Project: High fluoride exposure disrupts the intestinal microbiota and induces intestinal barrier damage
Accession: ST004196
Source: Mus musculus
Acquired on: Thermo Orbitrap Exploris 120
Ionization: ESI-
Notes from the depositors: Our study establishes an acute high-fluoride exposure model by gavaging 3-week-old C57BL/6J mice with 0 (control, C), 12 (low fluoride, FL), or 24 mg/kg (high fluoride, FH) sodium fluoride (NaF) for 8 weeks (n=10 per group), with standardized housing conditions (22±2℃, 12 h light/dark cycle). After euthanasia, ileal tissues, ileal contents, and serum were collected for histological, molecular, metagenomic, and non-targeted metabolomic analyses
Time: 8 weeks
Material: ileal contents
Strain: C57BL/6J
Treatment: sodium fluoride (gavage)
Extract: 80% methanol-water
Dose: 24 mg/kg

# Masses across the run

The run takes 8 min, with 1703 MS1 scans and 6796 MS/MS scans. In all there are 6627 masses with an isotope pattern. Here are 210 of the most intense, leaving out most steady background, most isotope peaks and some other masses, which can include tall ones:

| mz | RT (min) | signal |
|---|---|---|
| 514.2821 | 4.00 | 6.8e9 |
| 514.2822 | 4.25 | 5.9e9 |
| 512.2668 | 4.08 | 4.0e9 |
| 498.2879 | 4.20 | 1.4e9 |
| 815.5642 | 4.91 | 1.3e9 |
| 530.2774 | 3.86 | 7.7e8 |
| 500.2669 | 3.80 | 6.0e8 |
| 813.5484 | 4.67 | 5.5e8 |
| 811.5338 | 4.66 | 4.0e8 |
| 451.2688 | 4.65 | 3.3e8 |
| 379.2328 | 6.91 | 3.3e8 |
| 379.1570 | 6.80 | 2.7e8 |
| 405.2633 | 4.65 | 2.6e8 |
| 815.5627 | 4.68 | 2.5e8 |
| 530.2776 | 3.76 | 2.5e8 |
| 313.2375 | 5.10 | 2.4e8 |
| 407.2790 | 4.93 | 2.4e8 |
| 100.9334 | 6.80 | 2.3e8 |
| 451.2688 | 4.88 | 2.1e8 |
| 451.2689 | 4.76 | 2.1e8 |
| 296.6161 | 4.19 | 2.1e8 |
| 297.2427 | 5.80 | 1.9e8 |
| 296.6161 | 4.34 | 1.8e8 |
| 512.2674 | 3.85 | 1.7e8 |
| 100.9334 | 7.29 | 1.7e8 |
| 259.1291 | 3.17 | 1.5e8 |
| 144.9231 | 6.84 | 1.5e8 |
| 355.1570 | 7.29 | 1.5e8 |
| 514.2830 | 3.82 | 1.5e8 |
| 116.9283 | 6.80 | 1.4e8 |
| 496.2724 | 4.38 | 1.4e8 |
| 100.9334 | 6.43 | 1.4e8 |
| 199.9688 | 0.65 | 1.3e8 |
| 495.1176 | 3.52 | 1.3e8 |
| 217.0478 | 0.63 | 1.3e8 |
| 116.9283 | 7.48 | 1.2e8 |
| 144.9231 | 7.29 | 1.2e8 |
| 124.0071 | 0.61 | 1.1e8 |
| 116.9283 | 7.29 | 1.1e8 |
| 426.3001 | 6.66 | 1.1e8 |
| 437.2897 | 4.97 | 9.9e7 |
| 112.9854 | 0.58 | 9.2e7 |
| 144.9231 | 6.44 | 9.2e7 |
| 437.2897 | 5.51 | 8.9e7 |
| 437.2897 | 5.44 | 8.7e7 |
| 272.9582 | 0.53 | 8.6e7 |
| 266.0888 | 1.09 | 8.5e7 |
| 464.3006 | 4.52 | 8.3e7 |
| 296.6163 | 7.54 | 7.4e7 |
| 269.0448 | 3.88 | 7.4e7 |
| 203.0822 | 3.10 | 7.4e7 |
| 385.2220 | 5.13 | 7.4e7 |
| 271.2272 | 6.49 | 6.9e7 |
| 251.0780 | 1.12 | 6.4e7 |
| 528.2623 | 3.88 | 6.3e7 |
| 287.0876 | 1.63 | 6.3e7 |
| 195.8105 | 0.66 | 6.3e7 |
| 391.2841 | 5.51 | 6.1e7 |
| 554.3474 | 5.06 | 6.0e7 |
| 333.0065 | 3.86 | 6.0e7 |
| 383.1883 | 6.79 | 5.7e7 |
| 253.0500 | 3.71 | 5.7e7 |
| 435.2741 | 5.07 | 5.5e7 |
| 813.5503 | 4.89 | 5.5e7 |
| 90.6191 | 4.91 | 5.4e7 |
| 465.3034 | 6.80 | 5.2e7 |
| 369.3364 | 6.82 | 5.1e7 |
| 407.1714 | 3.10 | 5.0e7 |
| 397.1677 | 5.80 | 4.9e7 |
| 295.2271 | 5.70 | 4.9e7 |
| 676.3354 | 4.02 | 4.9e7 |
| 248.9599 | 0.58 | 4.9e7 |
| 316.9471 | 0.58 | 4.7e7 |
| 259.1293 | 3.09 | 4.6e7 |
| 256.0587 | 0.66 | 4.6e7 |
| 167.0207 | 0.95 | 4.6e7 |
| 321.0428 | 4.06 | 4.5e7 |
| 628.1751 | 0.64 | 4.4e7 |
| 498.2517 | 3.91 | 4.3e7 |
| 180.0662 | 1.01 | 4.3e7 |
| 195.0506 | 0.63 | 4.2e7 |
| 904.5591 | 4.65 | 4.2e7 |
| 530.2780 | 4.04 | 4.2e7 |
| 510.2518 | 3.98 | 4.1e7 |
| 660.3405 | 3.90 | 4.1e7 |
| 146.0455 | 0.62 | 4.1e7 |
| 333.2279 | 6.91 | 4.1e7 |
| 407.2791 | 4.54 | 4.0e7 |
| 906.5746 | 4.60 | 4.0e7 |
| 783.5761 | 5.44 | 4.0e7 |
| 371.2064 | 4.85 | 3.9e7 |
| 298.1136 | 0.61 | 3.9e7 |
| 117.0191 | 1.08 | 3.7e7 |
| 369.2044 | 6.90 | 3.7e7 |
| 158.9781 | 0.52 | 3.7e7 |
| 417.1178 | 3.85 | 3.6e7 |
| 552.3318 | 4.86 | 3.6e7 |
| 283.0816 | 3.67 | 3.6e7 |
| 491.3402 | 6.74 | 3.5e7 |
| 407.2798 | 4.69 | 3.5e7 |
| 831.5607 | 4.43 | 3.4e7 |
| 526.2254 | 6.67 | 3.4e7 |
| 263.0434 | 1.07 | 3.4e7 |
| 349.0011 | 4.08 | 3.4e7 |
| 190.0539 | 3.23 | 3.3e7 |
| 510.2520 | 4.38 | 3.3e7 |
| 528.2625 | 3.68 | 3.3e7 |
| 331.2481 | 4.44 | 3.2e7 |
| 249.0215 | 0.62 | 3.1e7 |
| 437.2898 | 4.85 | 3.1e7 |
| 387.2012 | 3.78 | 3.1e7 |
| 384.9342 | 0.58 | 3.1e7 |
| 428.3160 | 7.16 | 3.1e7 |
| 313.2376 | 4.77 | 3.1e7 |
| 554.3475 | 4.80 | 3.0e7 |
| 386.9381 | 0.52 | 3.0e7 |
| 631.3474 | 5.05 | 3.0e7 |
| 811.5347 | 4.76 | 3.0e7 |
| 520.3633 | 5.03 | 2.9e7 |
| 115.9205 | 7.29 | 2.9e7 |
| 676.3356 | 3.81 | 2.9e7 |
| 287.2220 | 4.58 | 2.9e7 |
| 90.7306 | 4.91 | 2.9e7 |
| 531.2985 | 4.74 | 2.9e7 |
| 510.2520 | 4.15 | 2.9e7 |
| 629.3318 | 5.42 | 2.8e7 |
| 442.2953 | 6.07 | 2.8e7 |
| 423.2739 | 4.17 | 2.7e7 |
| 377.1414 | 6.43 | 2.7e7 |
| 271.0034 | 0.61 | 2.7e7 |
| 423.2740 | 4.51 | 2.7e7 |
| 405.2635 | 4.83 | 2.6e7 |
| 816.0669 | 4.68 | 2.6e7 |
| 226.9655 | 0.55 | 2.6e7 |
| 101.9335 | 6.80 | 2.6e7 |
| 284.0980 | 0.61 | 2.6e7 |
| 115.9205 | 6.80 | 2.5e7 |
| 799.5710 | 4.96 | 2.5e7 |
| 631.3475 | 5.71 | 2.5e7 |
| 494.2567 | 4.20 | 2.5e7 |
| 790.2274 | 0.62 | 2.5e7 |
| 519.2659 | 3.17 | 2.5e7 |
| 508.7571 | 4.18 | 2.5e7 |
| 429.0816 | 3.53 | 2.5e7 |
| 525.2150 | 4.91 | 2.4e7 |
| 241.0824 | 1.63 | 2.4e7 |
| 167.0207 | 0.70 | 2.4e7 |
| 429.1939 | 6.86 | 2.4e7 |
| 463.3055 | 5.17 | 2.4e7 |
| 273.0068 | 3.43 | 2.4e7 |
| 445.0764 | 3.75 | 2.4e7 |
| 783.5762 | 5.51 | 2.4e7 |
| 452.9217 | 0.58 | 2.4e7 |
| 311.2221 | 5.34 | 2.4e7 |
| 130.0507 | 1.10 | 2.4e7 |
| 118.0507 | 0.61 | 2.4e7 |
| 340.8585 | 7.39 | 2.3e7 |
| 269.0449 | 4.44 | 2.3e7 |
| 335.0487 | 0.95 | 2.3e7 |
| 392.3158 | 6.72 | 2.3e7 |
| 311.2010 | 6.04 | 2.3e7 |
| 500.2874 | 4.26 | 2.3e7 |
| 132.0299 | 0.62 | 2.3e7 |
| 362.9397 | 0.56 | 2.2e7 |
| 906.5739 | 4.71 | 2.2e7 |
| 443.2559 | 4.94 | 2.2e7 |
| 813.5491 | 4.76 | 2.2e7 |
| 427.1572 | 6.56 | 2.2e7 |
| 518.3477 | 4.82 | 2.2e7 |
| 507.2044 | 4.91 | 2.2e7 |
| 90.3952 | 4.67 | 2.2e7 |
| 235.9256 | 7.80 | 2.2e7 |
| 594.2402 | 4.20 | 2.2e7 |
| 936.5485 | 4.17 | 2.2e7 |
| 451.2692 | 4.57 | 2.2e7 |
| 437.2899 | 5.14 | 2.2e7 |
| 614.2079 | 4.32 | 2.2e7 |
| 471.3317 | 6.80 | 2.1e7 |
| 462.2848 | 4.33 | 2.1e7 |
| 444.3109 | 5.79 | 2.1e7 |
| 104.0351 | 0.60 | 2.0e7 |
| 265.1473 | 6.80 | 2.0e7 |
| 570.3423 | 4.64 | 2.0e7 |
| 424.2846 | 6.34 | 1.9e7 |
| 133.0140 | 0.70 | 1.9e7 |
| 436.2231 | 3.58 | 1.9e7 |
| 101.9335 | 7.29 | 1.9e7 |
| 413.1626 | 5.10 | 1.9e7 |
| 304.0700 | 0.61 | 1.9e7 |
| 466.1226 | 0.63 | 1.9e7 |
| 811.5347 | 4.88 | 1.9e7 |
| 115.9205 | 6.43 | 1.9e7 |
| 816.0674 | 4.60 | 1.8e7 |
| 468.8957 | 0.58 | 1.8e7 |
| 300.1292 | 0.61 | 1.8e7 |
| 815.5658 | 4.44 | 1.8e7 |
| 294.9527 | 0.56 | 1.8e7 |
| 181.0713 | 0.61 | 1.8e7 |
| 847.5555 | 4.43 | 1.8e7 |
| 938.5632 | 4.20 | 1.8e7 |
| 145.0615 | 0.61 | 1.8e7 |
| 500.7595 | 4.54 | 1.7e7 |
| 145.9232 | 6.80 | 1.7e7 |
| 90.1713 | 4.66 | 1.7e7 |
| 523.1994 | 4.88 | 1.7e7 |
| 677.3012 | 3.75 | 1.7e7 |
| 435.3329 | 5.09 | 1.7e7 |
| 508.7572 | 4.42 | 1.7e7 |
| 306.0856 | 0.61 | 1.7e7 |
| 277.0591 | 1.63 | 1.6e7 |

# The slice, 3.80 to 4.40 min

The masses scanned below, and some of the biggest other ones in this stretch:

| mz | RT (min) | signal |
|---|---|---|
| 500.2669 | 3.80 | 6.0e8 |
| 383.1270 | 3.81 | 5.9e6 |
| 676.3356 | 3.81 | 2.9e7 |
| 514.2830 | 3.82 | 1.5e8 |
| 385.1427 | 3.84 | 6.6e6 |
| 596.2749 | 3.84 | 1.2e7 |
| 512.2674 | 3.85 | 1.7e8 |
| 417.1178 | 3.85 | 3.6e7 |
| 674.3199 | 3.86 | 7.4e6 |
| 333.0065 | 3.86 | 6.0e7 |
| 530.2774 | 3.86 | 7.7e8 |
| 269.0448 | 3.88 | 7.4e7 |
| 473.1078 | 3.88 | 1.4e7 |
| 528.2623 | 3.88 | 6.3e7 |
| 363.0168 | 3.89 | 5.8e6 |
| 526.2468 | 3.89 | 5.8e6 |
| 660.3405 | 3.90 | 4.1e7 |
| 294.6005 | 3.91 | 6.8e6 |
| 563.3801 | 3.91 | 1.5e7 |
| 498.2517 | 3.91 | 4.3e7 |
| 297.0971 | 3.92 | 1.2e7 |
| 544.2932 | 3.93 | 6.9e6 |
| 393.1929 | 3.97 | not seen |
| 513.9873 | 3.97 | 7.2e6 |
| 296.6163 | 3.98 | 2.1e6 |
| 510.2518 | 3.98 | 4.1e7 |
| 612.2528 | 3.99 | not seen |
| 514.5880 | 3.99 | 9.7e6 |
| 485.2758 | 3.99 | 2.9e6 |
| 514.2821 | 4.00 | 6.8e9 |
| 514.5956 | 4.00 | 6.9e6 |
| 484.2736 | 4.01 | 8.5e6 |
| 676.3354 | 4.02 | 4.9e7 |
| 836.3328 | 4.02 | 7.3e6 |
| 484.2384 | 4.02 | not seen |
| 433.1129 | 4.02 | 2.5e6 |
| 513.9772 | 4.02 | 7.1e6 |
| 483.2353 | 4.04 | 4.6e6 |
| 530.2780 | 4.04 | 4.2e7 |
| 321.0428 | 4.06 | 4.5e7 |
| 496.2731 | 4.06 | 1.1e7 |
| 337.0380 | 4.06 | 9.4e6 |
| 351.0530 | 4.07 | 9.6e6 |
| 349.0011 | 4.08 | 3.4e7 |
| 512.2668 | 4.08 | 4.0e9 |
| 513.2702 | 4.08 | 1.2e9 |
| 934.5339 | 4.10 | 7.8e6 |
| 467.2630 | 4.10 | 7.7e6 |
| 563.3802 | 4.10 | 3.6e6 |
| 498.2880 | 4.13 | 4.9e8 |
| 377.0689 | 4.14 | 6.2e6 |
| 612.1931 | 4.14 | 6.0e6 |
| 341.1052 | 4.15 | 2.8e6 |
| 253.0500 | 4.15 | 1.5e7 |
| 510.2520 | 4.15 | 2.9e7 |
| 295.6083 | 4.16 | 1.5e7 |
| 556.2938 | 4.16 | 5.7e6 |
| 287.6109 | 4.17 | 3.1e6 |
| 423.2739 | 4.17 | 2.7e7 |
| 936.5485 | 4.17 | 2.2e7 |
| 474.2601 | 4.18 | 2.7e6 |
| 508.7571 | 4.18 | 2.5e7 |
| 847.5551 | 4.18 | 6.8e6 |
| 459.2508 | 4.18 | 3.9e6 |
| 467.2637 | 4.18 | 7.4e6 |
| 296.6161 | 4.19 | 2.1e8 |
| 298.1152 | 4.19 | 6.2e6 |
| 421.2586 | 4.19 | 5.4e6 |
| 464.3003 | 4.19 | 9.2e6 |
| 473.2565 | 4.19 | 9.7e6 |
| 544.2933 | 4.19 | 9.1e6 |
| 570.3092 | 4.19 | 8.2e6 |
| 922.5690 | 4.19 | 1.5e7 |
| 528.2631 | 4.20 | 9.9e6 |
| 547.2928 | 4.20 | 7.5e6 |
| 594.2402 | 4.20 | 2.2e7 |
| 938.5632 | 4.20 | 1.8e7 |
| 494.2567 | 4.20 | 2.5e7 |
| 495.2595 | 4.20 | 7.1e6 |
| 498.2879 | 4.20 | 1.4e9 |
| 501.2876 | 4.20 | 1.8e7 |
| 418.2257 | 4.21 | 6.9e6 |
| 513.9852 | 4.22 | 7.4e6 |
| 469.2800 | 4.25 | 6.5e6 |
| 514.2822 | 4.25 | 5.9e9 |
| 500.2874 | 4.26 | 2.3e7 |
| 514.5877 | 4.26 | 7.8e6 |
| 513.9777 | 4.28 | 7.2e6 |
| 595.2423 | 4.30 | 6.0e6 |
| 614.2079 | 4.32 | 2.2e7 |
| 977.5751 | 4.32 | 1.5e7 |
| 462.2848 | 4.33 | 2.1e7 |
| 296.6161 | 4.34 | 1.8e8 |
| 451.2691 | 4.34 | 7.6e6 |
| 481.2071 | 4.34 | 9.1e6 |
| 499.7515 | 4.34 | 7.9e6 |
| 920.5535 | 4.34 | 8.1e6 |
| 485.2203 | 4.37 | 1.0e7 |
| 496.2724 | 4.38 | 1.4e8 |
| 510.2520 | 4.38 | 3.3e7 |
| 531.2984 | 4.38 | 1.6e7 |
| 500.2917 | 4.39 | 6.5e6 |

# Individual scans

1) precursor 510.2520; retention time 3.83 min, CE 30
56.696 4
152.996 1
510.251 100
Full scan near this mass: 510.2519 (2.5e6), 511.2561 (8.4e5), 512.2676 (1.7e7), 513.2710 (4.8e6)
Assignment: Ion formula probably C26H40NO7S-. Another ion of the same compound would help confirm this.

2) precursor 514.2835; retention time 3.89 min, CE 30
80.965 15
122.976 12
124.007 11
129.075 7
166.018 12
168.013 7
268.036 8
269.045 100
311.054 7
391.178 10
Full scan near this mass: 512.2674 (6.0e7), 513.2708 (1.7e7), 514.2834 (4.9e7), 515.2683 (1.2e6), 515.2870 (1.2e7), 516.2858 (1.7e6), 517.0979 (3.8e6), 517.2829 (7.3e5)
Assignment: Ion formula probably C26H44NO7S-.

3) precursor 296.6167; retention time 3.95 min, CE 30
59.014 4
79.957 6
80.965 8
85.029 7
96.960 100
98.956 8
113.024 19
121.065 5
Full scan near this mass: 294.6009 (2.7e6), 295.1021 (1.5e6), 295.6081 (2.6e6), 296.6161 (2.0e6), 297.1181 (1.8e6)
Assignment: Reads as multiply charged ion. Another ion of the same compound would help confirm this. Estimated probability 0.90.

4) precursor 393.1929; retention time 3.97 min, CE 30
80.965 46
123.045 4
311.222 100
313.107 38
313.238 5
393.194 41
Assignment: The ion is C18H33O7S-. Estimated probability 0.96.
Fragment ions: 80.965: HO3S-; 311.222: C18H31O4- (loss of H2O3S); 313.238: C18H33O4- (loss of SO3); 393.194: C18H33O7S- (precursor)

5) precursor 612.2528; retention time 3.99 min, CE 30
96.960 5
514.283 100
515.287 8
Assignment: Ion formula probably C26H46NO11S2-. Another ion of the same compound would help confirm this. Estimated probability 0.79.
Fragment ions: 96.960: HO4S-; 514.283: C26H44NO7S- (loss of H2O4S)

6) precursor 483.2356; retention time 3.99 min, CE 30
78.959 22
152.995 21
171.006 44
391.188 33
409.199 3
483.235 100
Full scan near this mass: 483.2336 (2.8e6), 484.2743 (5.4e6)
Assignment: Likely formula C21H41O10P ([M-H]-, ion C21H40O10P-). Estimated probability 0.80. Likely class: Glycerophospholipids.
Fragment ions: 78.959: O3P-; 152.995: C3H6O5P-; 171.006: C3H8O6P-; 391.188: C18H32O7P- (loss of C3H8O3); 409.199: C18H34O8P- (loss of C3H6O2); 483.235: C21H40O10P- (precursor)

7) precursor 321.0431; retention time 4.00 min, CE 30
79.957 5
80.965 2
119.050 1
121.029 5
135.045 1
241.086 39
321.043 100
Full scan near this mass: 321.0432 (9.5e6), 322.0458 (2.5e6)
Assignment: The ion is C15H13O6S-. Estimated probability 1.00.
Fragment ions: 80.965: HO3S-; 121.029: C7H5O2-; 241.086: C15H13O3- (loss of SO3); 321.043: C15H13O6S- (precursor)

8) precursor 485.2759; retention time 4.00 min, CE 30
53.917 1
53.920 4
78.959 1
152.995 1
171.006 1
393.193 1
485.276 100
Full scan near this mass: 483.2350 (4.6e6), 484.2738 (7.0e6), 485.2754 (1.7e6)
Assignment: Ion formula probably C25H41O9-. This scan alone may not settle the call.

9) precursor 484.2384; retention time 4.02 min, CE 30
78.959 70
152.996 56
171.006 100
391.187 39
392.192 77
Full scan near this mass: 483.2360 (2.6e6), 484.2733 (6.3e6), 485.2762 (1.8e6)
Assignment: Ion formula probably C21H40O10P-. What was isolated is the M+1 isotope of that ion. Estimated probability 0.65.

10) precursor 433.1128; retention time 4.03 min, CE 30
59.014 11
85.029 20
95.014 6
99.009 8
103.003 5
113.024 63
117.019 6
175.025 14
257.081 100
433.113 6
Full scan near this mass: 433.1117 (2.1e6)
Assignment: Level 3: related to the [M-H]- ion of Chrysophanol glucuronide, Cc1cc(O)c2c(c1)C(=O)c1cccc(OC3OC(C(=O)O)C(O)C(O)C3O)c1C2=O, with +H4 (+4.0313 Da). Formula C21H22O10, [M-H]-. Suggests four more hydrogens. The formula is firmer than the structure.
Fragment ions: 59.014: C2H3O2-; 85.029: C4H5O2-; 95.014: C5H3O2-; 99.009: C4H3O3-; 103.003: C3H3O4-; 113.024: C5H5O3-; 117.019: C4H5O4-; 175.025: C6H7O6-; 257.081: C15H13O4- (loss of C6H8O6); 433.113: C21H21O10- (precursor)

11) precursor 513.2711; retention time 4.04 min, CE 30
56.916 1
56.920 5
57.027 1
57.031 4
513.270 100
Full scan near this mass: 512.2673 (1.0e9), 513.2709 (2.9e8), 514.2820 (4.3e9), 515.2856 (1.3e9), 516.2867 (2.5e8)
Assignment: Ion formula probably C26H41O10-. Another ion of the same compound would help confirm this.

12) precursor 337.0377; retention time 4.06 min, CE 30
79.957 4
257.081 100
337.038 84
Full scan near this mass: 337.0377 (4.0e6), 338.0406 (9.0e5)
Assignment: Likely formula C15H14O7S ([M-H]-, ion C15H13O7S-). Estimated probability 0.98.
Fragment ions: 257.081: C15H13O4- (loss of SO3); 337.038: C15H13O7S- (precursor)

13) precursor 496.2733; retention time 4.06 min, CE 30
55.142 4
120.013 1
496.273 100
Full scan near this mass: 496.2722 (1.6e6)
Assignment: Ion formula probably C26H42NO6S-. Another ion of the same compound would help confirm this.

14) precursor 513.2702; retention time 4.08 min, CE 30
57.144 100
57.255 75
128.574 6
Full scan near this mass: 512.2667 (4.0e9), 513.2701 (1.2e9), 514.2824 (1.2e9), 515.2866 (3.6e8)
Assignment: The ion is C26H41O10-. Another ion of the same compound would help confirm this. Much of the strong signal is not assigned to this ion.

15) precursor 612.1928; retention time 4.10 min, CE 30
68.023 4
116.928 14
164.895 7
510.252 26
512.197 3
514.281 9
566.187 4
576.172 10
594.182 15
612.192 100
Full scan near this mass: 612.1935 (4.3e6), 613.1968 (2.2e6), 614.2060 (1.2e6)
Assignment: Precursor loses H2O to 594.182, 2 H2O to 576.172, CH2O2 to 566.187.

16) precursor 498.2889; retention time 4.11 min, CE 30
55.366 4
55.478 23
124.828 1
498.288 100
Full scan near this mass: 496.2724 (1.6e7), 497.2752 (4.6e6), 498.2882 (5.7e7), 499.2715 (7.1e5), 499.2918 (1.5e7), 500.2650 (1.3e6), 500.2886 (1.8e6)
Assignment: Ion formula probably C26H44NO6S-. This scan alone may not settle the call.

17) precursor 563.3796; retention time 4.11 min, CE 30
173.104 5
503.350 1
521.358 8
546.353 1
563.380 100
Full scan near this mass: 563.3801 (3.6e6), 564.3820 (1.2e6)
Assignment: Likely Arg-CA, CC(CCC(=O)NC(CCCNC(=N)N)C(=O)O)C1CCC2C3C(O)CC4CC(O)CCC4(C)C3CC(O)C12C or a close isomer (C30H52N4O6, [M-H]-). Estimated probability 0.88. Likely class: Steroids and steroid derivatives.
Fragment ions: 173.104: C6H13N4O2-; 521.358: C29H49N2O6- (loss of CH2N2); 546.353: C30H48N3O6- (loss of NH3); 563.380: C30H51N4O6- (precursor)

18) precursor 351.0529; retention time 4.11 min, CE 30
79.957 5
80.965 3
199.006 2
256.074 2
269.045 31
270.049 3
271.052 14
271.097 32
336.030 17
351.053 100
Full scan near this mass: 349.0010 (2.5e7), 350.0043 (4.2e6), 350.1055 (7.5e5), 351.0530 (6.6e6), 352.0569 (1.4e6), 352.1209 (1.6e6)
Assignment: Likely formula C16H16O7S ([M-H]-, ion C16H15O7S-). Estimated probability 0.92.
Fragment ions: 80.965: HO3S-; 199.006: C8H7O4S- (loss of C8H8O3); 269.045: C15H9O5-; 271.097: C16H15O4- (loss of SO3); 336.030: C15H12O7S-•; 351.053: C16H15O7S- (precursor)

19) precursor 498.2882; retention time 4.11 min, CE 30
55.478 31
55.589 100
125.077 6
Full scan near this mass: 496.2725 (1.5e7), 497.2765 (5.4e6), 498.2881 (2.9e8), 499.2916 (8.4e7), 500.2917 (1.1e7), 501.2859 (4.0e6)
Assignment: The ion is C26H44NO6S-. This scan alone may not settle the call. Much of the strong signal is not assigned to this ion.

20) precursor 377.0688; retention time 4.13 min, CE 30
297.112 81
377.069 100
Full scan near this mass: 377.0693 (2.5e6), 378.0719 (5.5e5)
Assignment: Likely formula C18H18O7S ([M-H]-, ion C18H17O7S-). Estimated probability 0.96.
Fragment ions: 297.112: C18H17O4- (loss of SO3); 377.069: C18H17O7S- (precursor)

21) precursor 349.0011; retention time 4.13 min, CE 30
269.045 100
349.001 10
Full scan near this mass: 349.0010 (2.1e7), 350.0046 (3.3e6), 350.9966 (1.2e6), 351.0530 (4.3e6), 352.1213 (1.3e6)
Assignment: Likely formula C15H10O8S ([M-H]-, ion C15H9O8S-). Estimated probability 0.96.
Fragment ions: 269.045: C15H9O5- (loss of SO3); 349.001: C15H9O8S- (precursor)

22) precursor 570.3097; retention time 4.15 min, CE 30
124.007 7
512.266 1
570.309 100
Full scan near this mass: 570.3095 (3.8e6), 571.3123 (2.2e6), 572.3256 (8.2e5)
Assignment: Likely formula C29H49NO8S ([M-H]-, ion C29H48NO8S-). This scan alone may not settle the call. Estimated probability 0.79.
Fragment ions: 124.007: C2H6NO3S-; 570.309: C29H48NO8S- (precursor)

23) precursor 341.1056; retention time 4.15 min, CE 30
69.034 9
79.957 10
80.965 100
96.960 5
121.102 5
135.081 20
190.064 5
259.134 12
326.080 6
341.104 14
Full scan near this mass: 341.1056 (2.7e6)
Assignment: Likely formula C16H22O6S ([M-H]-, ion C16H21O6S-). Estimated probability 0.98.
Fragment ions: 69.034: C4H5O-; 80.965: HO3S-; 96.960: HO4S-; 121.102: C9H13-; 135.081: C9H11O-; 259.134: C16H19O3- (loss of H2O3S); 341.104: C16H21O6S- (precursor)

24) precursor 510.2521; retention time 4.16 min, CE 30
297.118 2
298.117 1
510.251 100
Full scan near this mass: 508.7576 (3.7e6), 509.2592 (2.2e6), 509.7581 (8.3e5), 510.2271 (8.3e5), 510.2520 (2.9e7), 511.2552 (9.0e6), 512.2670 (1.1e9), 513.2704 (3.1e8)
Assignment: Ion formula probably C26H40NO7S-. Another ion of the same compound would help confirm this.

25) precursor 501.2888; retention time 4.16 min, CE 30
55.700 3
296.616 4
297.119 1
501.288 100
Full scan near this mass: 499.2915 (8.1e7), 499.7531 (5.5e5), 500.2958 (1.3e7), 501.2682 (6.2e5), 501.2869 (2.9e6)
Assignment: Ion formula probably C26H47O5P2-. Another ion of the same compound would help confirm this.

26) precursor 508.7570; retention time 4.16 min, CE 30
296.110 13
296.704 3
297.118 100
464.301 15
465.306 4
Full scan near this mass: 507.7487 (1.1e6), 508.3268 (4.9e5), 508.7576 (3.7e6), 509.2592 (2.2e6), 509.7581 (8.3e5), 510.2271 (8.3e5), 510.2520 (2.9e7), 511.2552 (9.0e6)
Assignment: Reads as multiply charged ion. Another ion of the same compound would help confirm this. Estimated probability 0.90.

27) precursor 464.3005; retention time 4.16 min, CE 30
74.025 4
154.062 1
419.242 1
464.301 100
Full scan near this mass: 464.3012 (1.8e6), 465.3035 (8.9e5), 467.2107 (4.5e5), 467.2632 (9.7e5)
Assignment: Likely glycocholic acid, CC(CCC(=O)NCC(=O)O)C1CCC2C3C(O)CC4CC(O)CCC4(C)C3CC(O)C12C or a close isomer (C26H43NO6, [M-H]-). Estimated probability 0.85. Likely class: Steroids and steroid derivatives.
Ranked candidates for C26H43NO6 [M-H]-: glycocholic acid, CC(CCC(=O)NCC(=O)O)C1CCC2C3C(O)CC4CC(O)CCC4(C)C3CC(O)C12C 0.17; CC(CCC(=O)NCC(=O)O)C1CCC2C3CC(O)C4CC(O)CCC4(C)C3CC(O)C12C 0.16; glycohyocholic acid, CC(CCC(=O)NCC(=O)O)C1CCC2C3C(O)C(O)C4CC(O)CCC4(C)C3CCC12C 0.14; CC(CCC(=O)NCC(=O)O)C1CCC2C3(O)CCC4CC(O)CCC4(C)C3CC(O)C12C 0.07; not listed 0.46
Fragment ions: 74.025: C2H4NO2-; 154.062: C8H10O3-•; 419.242: C24H35O6- (loss of C2H7N); 464.301: C26H42NO6- (precursor)

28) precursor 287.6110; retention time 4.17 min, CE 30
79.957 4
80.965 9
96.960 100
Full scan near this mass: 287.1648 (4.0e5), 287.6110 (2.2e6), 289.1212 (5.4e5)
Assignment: Reads as inorganic or metal-containing ion. Estimated probability 0.80.

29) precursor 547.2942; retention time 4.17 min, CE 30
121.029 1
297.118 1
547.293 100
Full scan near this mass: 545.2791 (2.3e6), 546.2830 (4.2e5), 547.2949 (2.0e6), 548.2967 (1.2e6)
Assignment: Ion formula probably C27H49O7P2-. Estimated probability 0.78.
Fragment ions: 121.029: C7H5O2-; 547.293: C27H49O7P2- (precursor)

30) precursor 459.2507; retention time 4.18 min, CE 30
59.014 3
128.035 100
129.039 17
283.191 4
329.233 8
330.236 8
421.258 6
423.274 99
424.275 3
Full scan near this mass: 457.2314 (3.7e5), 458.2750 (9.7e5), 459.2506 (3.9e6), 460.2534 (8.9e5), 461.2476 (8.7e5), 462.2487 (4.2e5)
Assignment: The ion is C24H40ClO6-. This scan alone may not settle the call.

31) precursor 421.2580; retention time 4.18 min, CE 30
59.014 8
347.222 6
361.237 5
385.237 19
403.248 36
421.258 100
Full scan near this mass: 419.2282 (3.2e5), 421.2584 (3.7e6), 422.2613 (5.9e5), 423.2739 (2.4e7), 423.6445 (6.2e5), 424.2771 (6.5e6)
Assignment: The ion is C24H37O6-. Estimated probability 0.99.
Fragment ions: 59.014: C2H3O2-; 347.222: C21H31O4- (loss of C3H6O2); 361.237: C22H33O4- (loss of C2H4O2); 385.237: C24H33O4- (loss of 2 H2O); 403.248: C24H35O5- (loss of H2O); 421.258: C24H37O6- (precursor)

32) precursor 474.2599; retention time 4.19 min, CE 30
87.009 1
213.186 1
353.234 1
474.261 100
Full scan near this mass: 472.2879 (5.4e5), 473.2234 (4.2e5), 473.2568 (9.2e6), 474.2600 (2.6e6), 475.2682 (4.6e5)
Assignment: Ion formula probably C24H41O7S-. What was isolated is the M+1 isotope of that ion.

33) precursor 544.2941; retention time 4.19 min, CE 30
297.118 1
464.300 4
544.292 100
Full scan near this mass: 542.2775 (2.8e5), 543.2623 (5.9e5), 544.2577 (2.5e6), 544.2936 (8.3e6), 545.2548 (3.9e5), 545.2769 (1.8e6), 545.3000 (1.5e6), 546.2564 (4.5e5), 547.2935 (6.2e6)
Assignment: Ion formula probably C27H46NO8S-. Another ion of the same compound would help confirm this. Estimated probability 0.75.
Fragment ions: 297.118: C18H19NOS-•; 464.300: C26H42NO6- (loss of CH4O2S); 544.292: C27H46NO8S- (precursor)

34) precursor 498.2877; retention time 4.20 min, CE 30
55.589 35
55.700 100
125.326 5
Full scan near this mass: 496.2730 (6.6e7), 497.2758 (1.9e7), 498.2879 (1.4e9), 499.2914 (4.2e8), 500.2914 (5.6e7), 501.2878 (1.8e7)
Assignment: Ion formula probably C26H44NO6S-. This scan alone may not settle the call. Much of the strong signal is not assigned to this ion.

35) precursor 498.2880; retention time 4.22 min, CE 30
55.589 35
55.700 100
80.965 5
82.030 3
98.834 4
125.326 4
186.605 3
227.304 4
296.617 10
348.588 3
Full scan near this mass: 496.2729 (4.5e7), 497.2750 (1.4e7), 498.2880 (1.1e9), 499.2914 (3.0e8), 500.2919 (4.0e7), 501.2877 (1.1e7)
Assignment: The ion is C26H44NO6S-. This scan alone may not settle the call. Much of the strong signal is not assigned to this ion.

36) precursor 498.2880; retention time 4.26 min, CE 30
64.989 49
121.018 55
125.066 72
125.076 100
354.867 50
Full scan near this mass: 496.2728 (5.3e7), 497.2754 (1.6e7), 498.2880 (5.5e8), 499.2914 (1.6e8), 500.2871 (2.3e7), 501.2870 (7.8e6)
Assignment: Ion formula probably C26H44NO6S-. This scan alone may not settle the call. Much of the strong signal is not assigned to this ion.

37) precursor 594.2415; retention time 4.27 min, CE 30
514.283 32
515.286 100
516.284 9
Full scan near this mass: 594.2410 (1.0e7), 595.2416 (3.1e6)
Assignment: Ion formula probably C26H44NO10S2-. Estimated probability 0.59. Likely class: Steroids and steroid derivatives.
Fragment ions: 514.283: C26H44NO7S- (loss of SO3); 515.286: C26H43O10- (loss of HNS2)

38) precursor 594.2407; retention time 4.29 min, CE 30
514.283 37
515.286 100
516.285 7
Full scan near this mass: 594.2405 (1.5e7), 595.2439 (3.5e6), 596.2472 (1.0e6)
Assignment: Ion formula probably C26H44NO10S2-. Estimated probability 0.59. Likely class: Steroids and steroid derivatives.
Fragment ions: 514.283: C26H44NO7S- (loss of SO3); 515.286: C26H43O10- (loss of HNS2)

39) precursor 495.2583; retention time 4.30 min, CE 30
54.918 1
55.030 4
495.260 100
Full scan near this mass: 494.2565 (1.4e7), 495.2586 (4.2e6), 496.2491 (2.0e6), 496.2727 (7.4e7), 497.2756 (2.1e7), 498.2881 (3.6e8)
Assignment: Ion formula probably C26H39O9-. Another ion of the same compound would help confirm this.

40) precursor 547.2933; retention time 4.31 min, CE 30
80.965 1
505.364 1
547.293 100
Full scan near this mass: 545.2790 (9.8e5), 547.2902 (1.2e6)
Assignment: Ion formula probably C27H49O7P2-. This scan alone may not settle the call.

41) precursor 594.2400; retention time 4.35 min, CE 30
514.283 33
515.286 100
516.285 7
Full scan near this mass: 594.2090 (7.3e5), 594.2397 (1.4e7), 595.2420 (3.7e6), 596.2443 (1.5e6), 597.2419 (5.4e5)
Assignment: Ion formula probably C26H44NO10S2-. Estimated probability 0.59. Likely class: Steroids and steroid derivatives.
Fragment ions: 514.283: C26H44NO7S- (loss of SO3); 515.286: C26H43O10- (loss of HNS2)

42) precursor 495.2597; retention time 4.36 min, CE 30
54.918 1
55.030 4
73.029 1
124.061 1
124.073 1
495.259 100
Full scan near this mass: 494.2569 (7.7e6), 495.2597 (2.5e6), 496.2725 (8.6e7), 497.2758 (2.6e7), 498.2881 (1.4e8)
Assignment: Ion formula probably C26H39O9-. Another ion of the same compound would help confirm this.

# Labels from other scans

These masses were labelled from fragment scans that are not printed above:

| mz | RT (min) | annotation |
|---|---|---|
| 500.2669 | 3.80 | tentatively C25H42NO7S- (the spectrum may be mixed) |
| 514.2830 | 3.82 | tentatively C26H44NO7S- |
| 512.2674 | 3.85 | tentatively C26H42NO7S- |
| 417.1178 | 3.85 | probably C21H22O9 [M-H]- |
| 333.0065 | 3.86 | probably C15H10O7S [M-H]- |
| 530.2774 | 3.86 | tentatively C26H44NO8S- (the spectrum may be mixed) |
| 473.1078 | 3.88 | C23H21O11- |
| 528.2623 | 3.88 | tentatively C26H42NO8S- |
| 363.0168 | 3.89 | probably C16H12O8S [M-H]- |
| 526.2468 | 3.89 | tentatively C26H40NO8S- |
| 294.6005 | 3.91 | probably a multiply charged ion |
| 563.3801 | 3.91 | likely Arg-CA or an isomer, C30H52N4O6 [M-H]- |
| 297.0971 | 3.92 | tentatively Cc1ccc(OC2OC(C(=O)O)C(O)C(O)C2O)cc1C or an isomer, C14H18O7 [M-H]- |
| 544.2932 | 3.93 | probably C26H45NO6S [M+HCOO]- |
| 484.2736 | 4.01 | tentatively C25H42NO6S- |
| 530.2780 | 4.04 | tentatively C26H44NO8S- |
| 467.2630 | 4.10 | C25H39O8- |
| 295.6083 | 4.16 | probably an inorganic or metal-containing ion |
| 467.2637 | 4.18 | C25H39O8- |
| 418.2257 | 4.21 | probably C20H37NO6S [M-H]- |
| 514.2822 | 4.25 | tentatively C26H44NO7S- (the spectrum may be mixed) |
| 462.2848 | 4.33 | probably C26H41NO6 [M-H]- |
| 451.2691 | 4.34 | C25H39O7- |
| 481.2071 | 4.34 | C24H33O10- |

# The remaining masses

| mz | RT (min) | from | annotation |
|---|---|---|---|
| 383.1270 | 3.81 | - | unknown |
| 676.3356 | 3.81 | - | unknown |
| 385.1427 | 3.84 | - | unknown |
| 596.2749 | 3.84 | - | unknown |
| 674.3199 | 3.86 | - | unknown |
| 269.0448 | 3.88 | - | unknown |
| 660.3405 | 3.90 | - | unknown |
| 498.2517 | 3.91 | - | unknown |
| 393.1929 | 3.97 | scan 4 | C18H33O7S- (not in the survey scan, so doubtful) |
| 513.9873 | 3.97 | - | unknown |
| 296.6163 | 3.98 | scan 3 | probably a multiply charged ion |
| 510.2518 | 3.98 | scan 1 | tentatively C26H40NO7S- |
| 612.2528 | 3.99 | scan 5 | tentatively C26H46NO11S2- (not in the survey scan, so doubtful) |
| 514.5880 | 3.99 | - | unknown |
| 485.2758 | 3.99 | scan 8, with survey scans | probably an isotope peak of 484.2736, and not the ion that its scan alone suggests |
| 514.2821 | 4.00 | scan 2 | tentatively C26H44NO7S- |
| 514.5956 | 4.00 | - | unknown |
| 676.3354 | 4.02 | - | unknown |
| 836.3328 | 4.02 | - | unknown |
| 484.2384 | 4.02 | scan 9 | perhaps an isotope peak of C21H40O10P- (not in the survey scan, so doubtful) |
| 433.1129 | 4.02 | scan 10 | probably C21H22O10 [M-H]- |
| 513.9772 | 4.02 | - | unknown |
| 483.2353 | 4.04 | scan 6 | probably C21H41O10P [M-H]- |
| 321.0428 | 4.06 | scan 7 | C15H13O6S- |
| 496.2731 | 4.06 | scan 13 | tentatively C26H42NO6S- |
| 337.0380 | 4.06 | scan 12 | probably C15H14O7S [M-H]- |
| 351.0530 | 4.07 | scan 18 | probably C16H16O7S [M-H]- |
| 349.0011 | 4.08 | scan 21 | probably C15H10O8S [M-H]- |
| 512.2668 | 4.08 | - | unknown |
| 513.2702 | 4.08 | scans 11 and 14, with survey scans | probably an isotope peak of 512.2668, and not the ion that its scan alone suggests |
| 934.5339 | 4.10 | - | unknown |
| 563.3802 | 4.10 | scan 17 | likely Arg-CA or an isomer, C30H52N4O6 [M-H]- |
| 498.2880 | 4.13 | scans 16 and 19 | tentatively C26H44NO6S- |
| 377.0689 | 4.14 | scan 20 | probably C18H18O7S [M-H]- |
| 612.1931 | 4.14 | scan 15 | unknown |
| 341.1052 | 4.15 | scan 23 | probably C16H22O6S [M-H]- |
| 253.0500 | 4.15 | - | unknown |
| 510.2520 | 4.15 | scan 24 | tentatively C26H40NO7S- |
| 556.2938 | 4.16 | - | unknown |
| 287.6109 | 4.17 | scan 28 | probably an inorganic or metal-containing ion |
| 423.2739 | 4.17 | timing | probably [M-H]- of the molecule that gives 459.2508 (C24H40O6) |
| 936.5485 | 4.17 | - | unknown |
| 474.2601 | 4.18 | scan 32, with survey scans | probably an isotope peak of 473.2565 |
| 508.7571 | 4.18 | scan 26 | probably a multiply charged ion |
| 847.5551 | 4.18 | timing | probably [2M-H]- of the molecule that gives 459.2508 (C24H40O6) |
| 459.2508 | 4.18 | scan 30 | probably C24H40ClO6-, which with 423.2739 and 847.5551 fits [M+Cl]- of C24H40O6 |
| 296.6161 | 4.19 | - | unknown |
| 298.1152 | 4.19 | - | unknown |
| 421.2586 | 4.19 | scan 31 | C24H37O6- |
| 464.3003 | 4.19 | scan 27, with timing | likely glycocholic acid or an isomer, C26H43NO6 [M-H]-, though it may just be an in-source fragment of the molecule that gives 544.2933 (tentatively C27H46NO8S-) |
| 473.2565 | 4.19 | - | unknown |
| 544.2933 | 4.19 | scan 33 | tentatively C27H46NO8S- |
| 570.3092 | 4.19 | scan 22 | probably C29H49NO8S [M-H]- |
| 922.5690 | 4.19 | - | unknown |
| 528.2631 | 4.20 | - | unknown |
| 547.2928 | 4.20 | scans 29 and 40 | tentatively C27H49O7P2- |
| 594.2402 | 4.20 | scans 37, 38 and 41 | tentatively C26H44NO10S2- |
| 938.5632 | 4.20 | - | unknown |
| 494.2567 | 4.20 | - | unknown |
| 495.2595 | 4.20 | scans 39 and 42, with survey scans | probably an isotope peak of 494.2567, and not the ion that its scan alone suggests |
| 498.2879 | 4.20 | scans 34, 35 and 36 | tentatively C26H44NO6S- (the spectrum may be mixed) |
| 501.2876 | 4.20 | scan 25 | tentatively C26H47O5P2- |
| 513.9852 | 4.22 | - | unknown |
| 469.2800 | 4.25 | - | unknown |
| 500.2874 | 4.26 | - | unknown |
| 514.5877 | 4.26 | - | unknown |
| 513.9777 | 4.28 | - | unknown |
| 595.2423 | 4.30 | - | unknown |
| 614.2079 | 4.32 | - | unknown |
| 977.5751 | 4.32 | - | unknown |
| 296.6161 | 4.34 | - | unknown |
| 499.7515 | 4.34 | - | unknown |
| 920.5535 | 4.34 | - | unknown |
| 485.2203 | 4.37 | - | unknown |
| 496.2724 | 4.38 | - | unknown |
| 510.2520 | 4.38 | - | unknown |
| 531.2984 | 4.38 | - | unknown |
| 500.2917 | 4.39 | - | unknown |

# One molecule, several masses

- At 4.18 min, 3 masses probably come from one molecule, C24H40O6: 459.2508 [M+Cl]-, 423.2739 [M-H]- and 847.5551 [2M-H]-.